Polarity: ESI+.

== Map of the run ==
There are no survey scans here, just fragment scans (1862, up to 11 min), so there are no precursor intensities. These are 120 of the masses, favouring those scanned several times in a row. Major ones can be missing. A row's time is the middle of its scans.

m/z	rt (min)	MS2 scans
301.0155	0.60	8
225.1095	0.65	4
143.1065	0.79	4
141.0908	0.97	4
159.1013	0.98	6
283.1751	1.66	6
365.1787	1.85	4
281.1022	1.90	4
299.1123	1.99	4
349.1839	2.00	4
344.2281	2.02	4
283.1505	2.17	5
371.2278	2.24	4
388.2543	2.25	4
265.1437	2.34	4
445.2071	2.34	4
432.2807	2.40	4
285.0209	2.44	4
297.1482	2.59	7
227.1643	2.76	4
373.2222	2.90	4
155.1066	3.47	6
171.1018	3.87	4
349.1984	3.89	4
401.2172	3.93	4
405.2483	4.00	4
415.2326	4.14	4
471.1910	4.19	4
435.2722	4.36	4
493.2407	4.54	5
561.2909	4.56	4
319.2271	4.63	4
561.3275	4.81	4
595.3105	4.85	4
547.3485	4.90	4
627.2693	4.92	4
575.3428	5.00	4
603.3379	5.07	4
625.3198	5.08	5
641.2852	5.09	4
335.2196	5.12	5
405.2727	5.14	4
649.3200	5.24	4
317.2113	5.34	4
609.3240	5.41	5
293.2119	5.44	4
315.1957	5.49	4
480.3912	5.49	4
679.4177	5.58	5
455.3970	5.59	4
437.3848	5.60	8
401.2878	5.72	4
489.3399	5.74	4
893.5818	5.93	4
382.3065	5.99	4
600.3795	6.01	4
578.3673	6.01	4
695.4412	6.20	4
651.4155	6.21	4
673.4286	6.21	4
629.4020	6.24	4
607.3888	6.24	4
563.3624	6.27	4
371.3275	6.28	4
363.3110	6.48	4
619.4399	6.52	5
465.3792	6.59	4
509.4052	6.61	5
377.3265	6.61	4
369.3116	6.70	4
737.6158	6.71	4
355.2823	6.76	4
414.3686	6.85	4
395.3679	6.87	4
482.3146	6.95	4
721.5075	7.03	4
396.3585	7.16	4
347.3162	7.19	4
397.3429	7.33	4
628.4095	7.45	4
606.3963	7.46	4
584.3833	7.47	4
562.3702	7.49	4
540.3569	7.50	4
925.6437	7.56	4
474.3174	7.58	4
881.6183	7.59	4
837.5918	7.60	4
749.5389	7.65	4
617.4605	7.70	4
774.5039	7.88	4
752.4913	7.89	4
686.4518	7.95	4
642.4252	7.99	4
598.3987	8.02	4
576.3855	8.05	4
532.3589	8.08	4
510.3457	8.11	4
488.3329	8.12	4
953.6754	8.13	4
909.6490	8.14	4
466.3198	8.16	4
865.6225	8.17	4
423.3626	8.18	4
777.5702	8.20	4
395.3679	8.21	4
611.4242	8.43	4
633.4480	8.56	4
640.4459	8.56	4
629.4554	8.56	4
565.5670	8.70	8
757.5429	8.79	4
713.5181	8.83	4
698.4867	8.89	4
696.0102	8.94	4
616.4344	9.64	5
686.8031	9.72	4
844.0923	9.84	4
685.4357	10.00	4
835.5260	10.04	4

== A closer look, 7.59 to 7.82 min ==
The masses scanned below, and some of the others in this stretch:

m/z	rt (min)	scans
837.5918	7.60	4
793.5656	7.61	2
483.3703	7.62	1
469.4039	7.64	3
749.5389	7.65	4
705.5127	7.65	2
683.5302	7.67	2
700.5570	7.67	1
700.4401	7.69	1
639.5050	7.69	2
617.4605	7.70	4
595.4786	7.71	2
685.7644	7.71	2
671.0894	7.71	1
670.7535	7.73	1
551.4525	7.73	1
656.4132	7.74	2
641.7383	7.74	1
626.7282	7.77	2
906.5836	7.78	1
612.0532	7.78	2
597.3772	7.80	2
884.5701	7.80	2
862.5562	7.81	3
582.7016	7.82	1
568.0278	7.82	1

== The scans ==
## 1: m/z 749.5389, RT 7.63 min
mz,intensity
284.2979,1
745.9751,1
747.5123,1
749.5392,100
Best ion formula, uncertain: C38H78NaO12+. Another ion of the same compound would help confirm this.

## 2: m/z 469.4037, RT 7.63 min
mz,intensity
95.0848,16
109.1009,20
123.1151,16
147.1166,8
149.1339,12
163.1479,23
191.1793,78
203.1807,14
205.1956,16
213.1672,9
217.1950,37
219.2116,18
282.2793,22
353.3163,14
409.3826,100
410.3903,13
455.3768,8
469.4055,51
Ion formula C32H53O2+; adduct and structure open. (p = 1.00). Likely class: Prenol lipids.
Peak assignments:
  95.0848: C7H11+
  109.1009: C8H13+
  147.1166: C11H15+
  163.1479: C12H19+
  191.1793: C14H23+
  205.1956: C15H25+
  217.1950: C16H25+
  409.3826: C30H49+ loss of C2H4O2
  410.3903: C30H50+•
  469.4055: precursor

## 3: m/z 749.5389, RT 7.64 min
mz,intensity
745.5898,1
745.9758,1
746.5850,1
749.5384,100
Best ion formula, uncertain: C38H78NaO12+. Another ion of the same compound would help confirm this.

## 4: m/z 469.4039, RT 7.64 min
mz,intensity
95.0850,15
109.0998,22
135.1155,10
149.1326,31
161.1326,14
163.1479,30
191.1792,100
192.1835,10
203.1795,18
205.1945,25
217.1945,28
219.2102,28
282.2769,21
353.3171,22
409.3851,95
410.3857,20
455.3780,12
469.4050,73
Likely formula C32H52O2 ([M+H]+, ion C32H53O2+). (p = 0.89). Likely class: Prenol lipids.
Peak assignments:
  95.0850: C7H11+
  149.1326: C11H17+
  161.1326: C12H17+
  163.1479: C12H19+
  191.1792: C14H23+
  203.1795: C15H23+
  205.1945: C15H25+
  217.1945: C16H25+
  219.2102: C16H27+
  469.4050: precursor
Candidates for C32H52O2 [M+H]+, with the chance of each:
  beta-amyrin acetate, CC(=O)OC1CCC2(C)C(CCC3(C)C2CC=C2C4CC(C)(C)CCC4(C)CCC23C)C1(C)C (0.07)
  CC(=O)OC1CCC2(C)C(CCC3(C)C2CC=C2C4C(C)C(C)CCC4(C)CCC23C)C1(C)C (0.07)
  something else (0.86)

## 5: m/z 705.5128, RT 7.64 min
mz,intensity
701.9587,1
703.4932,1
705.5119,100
Best ion formula, uncertain: C36H74NaO11+. Another ion of the same compound would help confirm this.

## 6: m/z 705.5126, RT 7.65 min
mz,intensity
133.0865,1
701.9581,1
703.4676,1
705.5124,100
Best ion formula, uncertain: C36H74NaO11+. Another ion of the same compound would help confirm this.

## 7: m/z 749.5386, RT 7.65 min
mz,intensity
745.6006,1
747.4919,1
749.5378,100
Best ion formula, uncertain: C38H78NaO12+. Another ion of the same compound would help confirm this.

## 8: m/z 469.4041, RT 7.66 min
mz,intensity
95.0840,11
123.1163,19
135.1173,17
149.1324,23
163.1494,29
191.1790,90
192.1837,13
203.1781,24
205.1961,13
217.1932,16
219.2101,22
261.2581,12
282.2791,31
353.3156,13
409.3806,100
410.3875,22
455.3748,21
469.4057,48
Ion formula C32H53O2+; adduct and structure open. (p = 0.98). Likely class: Prenol lipids. A better scan would help confirm this.
Peak assignments:
  123.1163: C9H15+
  135.1173: C10H15+
  149.1324: C11H17+
  191.1790: C14H23+
  203.1781: C15H23+
  219.2101: C16H27+
  261.2581: C19H33+
  409.3806: C30H49+ loss of C2H4O2
  469.4057: precursor
Candidates for C32H52O2 [M+H]+, with the chance of each:
  beta-amyrin acetate, CC(=O)OC1CCC2(C)C(CCC3(C)C2CC=C2C4CC(C)(C)CCC4(C)CCC23C)C1(C)C (0.06)
  CC(=O)OC1CCC2(C)C(CCC3(C)C2CC=C2C4C(C)C(C)CCC4(C)CCC23C)C1(C)C (0.06)
  something else (0.88)

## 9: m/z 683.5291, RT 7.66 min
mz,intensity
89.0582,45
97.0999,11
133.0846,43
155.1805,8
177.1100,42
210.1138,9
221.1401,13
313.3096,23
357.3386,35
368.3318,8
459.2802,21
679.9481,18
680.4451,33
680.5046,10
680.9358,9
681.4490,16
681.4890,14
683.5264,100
Best ion formula, uncertain: C36H75O11+. A better scan would help confirm this.

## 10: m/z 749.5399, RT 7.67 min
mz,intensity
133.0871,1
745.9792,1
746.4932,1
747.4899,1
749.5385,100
Best ion formula, uncertain: C38H78NaO12+. Another ion of the same compound would help confirm this.

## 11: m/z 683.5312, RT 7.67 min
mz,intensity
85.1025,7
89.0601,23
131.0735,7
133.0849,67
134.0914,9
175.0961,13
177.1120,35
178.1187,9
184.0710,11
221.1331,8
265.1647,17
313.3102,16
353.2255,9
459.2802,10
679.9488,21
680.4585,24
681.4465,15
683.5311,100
Likely formula C36H74O11 ([M+H]+, ion C36H75O11+). (p = 0.82).
Peak assignments:
  89.0601: C4H9O2+
  133.0849: C6H13O3+
  175.0961: C8H15O4+
  177.1120: C8H17O4+
  221.1331: C17H17+
  265.1647: C12H25O6+
  313.3102: C20H41O2+
  459.2802: C20H43O11+
  683.5311: precursor
Candidates for C36H74O11 [M+H]+, with the chance of each:
  CCCCCCCCCCCCCCCCOCCOCCOCCOCCOCCOCCOCCOCCOCCOCCO (0.49)
  something else (0.51)

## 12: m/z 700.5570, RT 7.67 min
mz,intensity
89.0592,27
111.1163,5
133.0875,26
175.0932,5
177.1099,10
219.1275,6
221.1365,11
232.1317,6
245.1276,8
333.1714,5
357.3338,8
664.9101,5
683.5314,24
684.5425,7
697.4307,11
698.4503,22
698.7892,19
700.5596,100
Appears at about the same time as scan 11, and the two masses fit one molecule, C36H74O11, as [M+H]+ there and [M+NH4]+ here. That would make the ion C36H78NO11+.

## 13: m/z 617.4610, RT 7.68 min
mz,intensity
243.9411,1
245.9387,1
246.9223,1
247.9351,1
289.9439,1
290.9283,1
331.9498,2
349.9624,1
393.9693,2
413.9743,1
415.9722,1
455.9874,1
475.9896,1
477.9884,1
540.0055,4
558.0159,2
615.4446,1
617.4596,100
Best ion formula, uncertain: C32H66NaO9+. Another ion of the same compound would help confirm this.

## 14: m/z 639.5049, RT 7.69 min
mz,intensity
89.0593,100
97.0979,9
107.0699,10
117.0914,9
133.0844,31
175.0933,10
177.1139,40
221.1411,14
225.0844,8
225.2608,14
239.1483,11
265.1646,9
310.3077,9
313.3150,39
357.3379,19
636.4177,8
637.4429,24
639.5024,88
Best ion formula, uncertain: C34H71O10+. A better scan would help confirm this.

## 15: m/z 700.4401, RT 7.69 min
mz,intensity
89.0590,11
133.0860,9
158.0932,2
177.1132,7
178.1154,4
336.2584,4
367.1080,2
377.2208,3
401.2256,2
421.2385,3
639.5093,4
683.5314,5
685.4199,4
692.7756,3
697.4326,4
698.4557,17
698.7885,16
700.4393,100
Fragments with one fitting formula: 133.0860 C6H13O3+, 89.0590 C4H9O2+. Commonly read as 133.0860 (polyethylene glycol unit), 89.0590 (polyethylene glycol unit), though other structures fit.

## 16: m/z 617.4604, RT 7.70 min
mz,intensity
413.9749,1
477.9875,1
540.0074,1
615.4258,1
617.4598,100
Best ion formula, uncertain: C32H66NaO9+. Another ion of the same compound would help confirm this.

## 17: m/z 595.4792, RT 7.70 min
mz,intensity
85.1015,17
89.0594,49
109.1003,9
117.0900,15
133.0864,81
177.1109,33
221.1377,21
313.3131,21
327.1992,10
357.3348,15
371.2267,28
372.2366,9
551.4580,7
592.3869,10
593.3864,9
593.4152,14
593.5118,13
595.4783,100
Likely formula C32H66O9 ([M+H]+, ion C32H67O9+). A better scan would help confirm this. (p = 0.76).
Peak assignments:
  85.1015: C6H13+
  109.1003: C8H13+
  117.0900: C6H13O2+
  357.3348: C22H45O3+
  371.2267: C16H35O9+
  595.4783: precursor
Candidates for C32H66O9 [M+H]+, with the chance of each:
  CCCCCCCCCCCCCCCCOCCOCCOCCOCCOCCOCCOCCOCCO (0.31)
  CC(C)(C)OCCCCCCCCCCCCCCOCCOCCOCCOCCOCCOCCOCCO (0.04)
  something else (0.65)

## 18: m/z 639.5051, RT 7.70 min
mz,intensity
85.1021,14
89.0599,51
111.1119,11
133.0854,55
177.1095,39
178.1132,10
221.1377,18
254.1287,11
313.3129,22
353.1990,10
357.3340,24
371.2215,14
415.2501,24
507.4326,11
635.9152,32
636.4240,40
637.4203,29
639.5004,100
Best ion formula, uncertain: C34H71O10+.

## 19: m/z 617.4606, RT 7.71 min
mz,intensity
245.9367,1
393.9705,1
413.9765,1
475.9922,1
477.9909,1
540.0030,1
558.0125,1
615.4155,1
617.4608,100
Appears at about the same time as scan 17, and together they fit one molecule, C32H66O9, as [M+H]+ there and [M+Na]+ here. That would make the ion C32H66NaO9+.

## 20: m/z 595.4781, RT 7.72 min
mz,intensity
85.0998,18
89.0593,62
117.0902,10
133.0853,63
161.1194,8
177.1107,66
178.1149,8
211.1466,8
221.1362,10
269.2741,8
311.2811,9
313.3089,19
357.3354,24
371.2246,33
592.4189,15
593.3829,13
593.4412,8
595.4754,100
Best ion formula, uncertain: C32H67O9+. A better scan would help confirm this.

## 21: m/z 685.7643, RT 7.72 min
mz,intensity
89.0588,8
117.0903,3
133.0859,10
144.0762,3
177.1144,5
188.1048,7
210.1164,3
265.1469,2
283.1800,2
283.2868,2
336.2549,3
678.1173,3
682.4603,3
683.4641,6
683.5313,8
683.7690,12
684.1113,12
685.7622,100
Fragments with one fitting formula: 144.0762 C5H10N3O2+, 133.0859 C6H13O3+. Commonly read as 133.0859 (polyethylene glycol unit), though other structures fit.

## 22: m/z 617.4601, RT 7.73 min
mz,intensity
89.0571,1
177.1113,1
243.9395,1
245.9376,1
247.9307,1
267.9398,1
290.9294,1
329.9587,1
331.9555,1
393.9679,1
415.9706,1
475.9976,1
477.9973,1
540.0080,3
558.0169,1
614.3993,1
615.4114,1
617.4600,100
Appears at about the same time as scan 17, and the two masses fit one molecule, C32H66O9, as [M+H]+ there and [M+Na]+ here. That would make the ion C32H66NaO9+.

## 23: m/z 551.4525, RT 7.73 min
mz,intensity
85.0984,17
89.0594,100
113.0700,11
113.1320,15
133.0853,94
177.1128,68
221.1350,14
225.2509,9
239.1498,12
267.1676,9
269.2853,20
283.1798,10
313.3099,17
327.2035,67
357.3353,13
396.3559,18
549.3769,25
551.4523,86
Likely formula C30H62O8 ([M+H]+, ion C30H63O8+). A better scan would help confirm this. (p = 0.87).
Peak assignments:
  113.1320: C8H17+
  313.3099: C20H41O2+
  357.3353: C22H45O3+ loss of C8H18O5
  551.4523: precursor
Candidates for C30H62O8 [M+H]+, with the chance of each:
  CCCCCCCCCCCCCCCCOCCOCCOCCOCCOCCOCCOCCO (0.28)
  something else (0.72)

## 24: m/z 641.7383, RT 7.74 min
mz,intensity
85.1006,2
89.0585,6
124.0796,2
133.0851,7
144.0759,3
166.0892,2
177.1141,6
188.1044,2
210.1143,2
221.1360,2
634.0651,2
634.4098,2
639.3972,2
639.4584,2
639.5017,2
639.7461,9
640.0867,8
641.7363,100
Fragments with one fitting formula: 144.0759 C5H10N3O2+, 85.1006 C6H13+.

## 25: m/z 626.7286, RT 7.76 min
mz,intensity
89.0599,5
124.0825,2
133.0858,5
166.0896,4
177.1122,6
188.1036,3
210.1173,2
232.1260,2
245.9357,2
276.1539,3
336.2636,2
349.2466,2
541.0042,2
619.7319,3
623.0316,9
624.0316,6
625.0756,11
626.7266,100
Fragments with one fitting formula: 133.0858 C6H13O3+, 89.0599 C4H9O2+. Commonly read as 133.0858 (polyethylene glycol unit), 89.0599 (polyethylene glycol unit), though other structures fit.

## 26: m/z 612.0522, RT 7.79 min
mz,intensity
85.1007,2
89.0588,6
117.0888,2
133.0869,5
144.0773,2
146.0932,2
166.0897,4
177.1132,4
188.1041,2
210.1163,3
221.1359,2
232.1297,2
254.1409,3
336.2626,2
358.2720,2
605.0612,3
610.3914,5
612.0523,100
Fragments with one fitting formula: 89.0588 C4H9O2+, 85.1007 C6H13+. Commonly read as 89.0588 (polyethylene glycol unit), though other structures fit.

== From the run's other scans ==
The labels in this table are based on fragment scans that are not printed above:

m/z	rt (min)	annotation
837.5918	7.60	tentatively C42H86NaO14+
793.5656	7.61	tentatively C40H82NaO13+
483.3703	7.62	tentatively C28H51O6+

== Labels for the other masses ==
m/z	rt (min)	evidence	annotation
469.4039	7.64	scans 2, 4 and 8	probably C32H52O2 [M+H]+
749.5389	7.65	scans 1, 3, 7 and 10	tentatively C38H78NaO12+
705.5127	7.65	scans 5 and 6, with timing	probably [M+Na]+ of the molecule that gives 683.5302 (C36H74O11)
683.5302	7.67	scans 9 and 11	probably C36H74O11 [M+H]+
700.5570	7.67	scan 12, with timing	probably [M+NH4]+ of the molecule that gives 683.5302 (C36H74O11)
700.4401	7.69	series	probably an ethoxylated polymer, one of a series with steps of C2H4O
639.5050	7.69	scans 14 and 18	tentatively C34H71O10+
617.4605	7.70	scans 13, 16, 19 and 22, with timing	probably [M+Na]+ of the molecule that gives 595.4786 (C32H66O9)
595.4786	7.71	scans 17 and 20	probably C32H66O9 [M+H]+
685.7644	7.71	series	probably an ethoxylated polymer, one of a series with steps of C2H4O
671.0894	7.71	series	probably an ethoxylated polymer, one of a series with steps of C2H4O
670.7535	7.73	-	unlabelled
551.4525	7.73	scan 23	probably C30H62O8 [M+H]+
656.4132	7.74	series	probably an ethoxylated polymer, one of a series with steps of C2H4O
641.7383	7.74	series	probably an ethoxylated polymer, one of a series with steps of C2H4O
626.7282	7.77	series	probably an ethoxylated polymer, one of a series with steps of C2H4O
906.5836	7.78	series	probably an ethoxylated polymer, one of a series with steps of C2H4O
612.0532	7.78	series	probably an ethoxylated polymer, one of a series with steps of C2H4O
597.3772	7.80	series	probably an ethoxylated polymer, one of a series with steps of C2H4O
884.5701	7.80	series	probably an ethoxylated polymer, one of a series with steps of C2H4O
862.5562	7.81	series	probably an ethoxylated polymer, one of a series with steps of C2H4O
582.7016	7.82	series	probably an ethoxylated polymer, one of a series with steps of C2H4O
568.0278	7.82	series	probably an ethoxylated polymer, one of a series with steps of C2H4O

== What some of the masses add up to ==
- At 7.67 min, 3 masses probably come from one molecule, C36H74O11: 683.5302 [M+H]+, 705.5127 [M+Na]+ and 700.5570 [M+NH4]+.
- At 7.71 min, 2 masses probably come from one molecule, C32H66O9: 595.4786 [M+H]+ and 617.4605 [M+Na]+.